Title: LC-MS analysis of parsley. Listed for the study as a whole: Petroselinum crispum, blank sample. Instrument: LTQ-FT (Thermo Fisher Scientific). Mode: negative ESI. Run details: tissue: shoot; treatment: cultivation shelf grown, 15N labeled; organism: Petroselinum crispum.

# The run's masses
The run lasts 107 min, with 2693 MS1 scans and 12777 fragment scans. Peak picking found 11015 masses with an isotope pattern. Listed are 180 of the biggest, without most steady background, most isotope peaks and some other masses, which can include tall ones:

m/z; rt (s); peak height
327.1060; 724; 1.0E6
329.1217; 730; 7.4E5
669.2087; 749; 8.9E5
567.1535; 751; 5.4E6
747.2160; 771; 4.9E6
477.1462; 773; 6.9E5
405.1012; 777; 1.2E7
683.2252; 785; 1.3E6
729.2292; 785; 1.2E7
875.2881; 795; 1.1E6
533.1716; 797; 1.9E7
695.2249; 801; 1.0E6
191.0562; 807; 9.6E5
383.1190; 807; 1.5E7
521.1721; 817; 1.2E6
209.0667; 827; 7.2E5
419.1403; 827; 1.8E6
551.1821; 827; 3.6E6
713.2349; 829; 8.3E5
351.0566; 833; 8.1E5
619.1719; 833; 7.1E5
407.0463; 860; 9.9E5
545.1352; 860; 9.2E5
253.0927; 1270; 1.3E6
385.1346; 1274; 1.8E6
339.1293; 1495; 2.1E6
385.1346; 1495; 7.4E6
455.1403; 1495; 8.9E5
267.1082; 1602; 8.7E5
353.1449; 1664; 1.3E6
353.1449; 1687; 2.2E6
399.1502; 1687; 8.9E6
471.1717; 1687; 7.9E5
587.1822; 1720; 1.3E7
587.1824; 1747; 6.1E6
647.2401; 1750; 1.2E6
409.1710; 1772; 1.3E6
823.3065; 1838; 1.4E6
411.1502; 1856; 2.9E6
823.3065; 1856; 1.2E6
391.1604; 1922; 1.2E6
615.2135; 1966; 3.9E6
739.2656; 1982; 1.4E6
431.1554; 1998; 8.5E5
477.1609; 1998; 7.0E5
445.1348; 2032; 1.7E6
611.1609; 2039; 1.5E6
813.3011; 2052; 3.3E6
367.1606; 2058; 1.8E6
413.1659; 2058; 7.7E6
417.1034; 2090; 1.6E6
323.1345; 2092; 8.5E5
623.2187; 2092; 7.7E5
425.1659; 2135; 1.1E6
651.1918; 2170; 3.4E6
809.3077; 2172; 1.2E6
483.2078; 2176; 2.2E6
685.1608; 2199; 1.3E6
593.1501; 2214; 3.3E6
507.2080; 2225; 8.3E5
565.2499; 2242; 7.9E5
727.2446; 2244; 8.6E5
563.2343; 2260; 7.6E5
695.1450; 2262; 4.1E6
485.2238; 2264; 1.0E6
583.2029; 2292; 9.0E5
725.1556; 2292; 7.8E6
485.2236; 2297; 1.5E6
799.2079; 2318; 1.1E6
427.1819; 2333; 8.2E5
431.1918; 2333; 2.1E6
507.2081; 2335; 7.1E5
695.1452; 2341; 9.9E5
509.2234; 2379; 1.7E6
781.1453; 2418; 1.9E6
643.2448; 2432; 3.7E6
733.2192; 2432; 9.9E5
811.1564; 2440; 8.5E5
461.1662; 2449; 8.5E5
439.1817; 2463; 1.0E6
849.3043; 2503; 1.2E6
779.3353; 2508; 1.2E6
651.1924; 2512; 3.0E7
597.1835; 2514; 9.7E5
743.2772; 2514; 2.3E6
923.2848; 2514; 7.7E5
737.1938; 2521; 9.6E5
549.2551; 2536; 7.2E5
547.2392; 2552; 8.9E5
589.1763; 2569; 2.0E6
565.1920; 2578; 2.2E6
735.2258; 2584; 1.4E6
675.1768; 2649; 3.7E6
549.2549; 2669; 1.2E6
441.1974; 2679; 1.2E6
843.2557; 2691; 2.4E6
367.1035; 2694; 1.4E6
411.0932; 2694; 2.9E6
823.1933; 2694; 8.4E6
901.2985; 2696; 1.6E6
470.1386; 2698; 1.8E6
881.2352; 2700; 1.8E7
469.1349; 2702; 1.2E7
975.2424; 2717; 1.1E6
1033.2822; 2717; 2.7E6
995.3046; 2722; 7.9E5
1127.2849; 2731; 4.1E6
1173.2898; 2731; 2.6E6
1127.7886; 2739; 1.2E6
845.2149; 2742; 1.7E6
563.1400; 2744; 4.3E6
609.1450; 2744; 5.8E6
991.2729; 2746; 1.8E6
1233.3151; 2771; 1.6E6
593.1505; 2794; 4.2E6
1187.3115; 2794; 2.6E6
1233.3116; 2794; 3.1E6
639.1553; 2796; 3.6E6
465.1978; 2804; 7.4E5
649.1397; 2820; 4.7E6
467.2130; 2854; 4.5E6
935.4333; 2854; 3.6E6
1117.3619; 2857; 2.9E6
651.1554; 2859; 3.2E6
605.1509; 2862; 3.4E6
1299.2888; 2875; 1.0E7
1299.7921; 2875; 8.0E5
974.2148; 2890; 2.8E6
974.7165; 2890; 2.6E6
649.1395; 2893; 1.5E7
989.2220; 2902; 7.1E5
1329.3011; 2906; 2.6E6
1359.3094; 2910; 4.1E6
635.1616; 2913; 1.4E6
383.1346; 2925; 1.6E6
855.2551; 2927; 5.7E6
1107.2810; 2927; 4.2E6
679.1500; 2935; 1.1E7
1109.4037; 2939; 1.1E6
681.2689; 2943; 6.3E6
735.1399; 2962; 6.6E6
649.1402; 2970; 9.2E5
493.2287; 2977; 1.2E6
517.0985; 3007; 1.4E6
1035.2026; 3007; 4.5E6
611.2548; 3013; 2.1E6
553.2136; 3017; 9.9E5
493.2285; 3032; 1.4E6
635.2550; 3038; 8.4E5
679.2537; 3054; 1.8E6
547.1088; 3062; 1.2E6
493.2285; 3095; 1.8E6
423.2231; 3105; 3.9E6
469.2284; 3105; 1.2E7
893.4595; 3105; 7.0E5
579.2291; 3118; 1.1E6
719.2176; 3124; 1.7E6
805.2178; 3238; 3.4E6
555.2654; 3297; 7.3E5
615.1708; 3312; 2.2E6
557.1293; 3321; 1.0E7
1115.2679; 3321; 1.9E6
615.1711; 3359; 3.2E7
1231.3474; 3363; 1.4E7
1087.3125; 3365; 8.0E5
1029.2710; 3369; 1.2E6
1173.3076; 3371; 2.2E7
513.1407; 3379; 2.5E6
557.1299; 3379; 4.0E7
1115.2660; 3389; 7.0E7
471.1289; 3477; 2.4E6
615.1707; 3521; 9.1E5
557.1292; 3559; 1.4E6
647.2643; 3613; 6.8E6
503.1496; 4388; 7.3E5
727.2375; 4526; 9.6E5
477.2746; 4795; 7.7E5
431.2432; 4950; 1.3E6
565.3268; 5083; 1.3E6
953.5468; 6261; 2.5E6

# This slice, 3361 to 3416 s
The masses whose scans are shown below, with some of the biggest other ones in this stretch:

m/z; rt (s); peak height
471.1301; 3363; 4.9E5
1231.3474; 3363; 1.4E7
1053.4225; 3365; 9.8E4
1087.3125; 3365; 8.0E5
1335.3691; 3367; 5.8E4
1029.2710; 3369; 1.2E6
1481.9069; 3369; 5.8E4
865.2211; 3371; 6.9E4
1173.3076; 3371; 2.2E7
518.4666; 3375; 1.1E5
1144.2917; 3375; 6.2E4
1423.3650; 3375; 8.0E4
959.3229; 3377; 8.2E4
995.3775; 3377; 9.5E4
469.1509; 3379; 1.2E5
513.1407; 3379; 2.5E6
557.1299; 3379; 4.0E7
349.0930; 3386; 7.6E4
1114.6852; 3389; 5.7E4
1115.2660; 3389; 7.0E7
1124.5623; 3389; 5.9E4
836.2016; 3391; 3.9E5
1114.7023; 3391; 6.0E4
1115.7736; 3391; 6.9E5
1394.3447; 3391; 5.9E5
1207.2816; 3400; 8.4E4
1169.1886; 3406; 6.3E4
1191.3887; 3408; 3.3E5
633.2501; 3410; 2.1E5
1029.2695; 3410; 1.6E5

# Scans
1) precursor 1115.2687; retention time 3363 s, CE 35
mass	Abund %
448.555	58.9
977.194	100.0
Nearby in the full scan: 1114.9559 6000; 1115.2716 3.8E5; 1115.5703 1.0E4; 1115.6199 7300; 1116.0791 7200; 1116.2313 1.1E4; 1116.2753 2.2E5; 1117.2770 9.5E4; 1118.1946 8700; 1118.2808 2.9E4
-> Best ion formula, uncertain: C54H51O26-. A better scan would help confirm this.

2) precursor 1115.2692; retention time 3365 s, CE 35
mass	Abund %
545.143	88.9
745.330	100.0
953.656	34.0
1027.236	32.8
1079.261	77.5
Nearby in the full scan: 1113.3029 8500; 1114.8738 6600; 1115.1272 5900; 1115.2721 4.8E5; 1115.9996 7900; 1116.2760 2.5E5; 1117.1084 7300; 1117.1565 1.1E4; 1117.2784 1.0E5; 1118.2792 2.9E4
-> Best ion formula, uncertain: C54H51O26-. A better scan would help confirm this.

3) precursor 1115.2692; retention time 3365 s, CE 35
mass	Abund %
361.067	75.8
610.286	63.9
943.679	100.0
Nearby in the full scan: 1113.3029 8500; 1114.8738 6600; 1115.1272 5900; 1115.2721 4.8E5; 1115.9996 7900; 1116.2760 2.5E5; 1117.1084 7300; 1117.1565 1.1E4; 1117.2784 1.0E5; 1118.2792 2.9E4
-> Best ion formula, uncertain: C54H51O26-. A better scan would help confirm this. Some main peaks are unassigned, so the spectrum may be mixed.

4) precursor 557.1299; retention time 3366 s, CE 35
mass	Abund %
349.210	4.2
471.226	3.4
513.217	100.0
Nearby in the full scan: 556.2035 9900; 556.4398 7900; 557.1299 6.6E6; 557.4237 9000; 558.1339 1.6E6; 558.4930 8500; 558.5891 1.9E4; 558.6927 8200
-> Best ion formula, uncertain: C27H25O13-. A better scan would help confirm this. Some main peaks are unassigned, so the spectrum may be mixed.

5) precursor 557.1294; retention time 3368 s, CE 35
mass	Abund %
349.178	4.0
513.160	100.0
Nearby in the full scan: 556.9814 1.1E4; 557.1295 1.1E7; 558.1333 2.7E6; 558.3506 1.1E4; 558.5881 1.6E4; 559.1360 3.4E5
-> Best ion formula, uncertain: C27H25O13-. A better scan would help confirm this. Some main peaks are unassigned, so the spectrum may be mixed.

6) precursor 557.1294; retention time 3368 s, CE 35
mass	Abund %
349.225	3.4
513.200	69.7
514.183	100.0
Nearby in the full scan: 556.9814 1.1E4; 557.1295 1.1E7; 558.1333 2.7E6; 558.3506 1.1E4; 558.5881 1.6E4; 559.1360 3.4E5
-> Best ion formula, uncertain: C27H25O13-. A better scan would help confirm this. Some main peaks are unassigned, so the spectrum may be mixed.

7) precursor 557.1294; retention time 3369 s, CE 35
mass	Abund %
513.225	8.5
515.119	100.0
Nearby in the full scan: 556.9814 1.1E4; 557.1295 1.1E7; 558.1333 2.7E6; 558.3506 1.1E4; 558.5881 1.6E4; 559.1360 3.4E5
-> Ion C27H25O13-, likely [M-H]- of C27H26O13; structure open. A better scan would help confirm this. (p = 0.70).
Assigned peaks: 515.119 C25H23O12- (loss of C2H2O)

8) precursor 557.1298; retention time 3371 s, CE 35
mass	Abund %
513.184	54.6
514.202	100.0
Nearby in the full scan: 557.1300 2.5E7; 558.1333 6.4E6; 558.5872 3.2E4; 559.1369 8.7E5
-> Best ion formula, uncertain: C27H25O13-. A better scan would help confirm this. Some main peaks are unassigned, so the spectrum may be mixed.

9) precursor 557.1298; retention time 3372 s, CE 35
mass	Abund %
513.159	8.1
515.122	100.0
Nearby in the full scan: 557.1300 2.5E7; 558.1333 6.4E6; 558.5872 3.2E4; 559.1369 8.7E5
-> Ion C27H25O13-, likely [M-H]- of C27H26O13; structure open. A better scan would help confirm this. (p = 0.70).
Assigned peaks: 515.122 C25H23O12- (loss of C2H2O)

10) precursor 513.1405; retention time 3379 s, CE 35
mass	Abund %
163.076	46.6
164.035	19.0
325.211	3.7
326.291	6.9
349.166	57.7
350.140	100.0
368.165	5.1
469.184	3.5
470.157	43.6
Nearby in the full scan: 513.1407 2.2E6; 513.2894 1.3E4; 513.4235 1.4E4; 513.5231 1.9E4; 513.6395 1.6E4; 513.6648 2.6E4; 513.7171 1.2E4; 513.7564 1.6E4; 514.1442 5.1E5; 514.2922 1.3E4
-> Ion formula C26H25O11-; adduct and structure open. A better scan would help confirm this.

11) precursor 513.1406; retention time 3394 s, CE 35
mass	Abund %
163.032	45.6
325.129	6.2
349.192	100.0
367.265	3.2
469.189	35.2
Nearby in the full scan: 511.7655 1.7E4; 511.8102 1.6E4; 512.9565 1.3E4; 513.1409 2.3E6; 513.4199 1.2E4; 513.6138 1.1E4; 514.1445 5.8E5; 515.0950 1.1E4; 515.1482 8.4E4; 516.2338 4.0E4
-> Ion formula C26H25O11-; adduct and structure open. A better scan would help confirm this. Some main peaks are unassigned, so the spectrum may be mixed.

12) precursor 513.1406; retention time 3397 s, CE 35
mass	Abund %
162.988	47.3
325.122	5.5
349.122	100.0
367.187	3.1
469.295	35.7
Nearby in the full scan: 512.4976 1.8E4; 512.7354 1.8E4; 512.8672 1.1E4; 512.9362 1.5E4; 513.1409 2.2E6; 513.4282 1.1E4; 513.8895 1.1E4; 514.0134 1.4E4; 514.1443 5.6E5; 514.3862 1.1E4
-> Ion C26H25O11-, likely [M-H]- of C26H26O11; structure open. A better scan would help confirm this. (p = 0.90).
Assigned peaks: 162.988 C4H3O7- | 349.122 C25H17O2-

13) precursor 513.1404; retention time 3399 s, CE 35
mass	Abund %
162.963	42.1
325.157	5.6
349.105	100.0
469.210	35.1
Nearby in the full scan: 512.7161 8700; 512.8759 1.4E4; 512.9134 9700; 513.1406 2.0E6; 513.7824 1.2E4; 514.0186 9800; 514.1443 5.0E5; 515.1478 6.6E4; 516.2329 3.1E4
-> Ion formula C26H25O11-; adduct and structure open. A better scan would help confirm this.

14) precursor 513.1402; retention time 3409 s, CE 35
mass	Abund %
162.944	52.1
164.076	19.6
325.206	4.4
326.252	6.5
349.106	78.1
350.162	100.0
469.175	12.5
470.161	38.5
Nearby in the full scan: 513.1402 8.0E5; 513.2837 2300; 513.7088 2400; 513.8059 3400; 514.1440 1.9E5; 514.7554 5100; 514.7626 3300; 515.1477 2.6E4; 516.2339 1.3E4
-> Formula candidates: C18H31N2O11P2-, score 0.35.

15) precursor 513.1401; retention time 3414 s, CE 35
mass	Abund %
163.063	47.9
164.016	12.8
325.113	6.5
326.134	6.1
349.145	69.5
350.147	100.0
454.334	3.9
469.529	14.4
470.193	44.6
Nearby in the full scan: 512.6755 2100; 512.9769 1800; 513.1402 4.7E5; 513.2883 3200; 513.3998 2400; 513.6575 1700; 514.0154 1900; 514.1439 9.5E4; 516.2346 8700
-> Formula candidates: C28H22FN4O3S-, score 0.21.

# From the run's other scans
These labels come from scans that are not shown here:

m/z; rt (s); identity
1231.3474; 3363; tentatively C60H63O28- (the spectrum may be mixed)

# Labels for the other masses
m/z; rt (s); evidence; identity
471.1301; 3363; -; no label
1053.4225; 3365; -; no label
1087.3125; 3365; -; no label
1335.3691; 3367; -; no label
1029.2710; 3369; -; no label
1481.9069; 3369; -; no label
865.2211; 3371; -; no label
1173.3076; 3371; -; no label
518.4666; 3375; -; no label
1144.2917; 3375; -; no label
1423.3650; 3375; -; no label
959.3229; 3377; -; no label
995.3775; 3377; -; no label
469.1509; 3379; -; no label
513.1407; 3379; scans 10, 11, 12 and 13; probably C26H26O11 [M-H]-
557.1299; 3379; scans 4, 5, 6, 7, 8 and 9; probably C27H26O13 [M-H]-
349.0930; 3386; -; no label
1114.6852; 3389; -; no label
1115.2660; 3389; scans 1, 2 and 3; tentatively C54H51O26-
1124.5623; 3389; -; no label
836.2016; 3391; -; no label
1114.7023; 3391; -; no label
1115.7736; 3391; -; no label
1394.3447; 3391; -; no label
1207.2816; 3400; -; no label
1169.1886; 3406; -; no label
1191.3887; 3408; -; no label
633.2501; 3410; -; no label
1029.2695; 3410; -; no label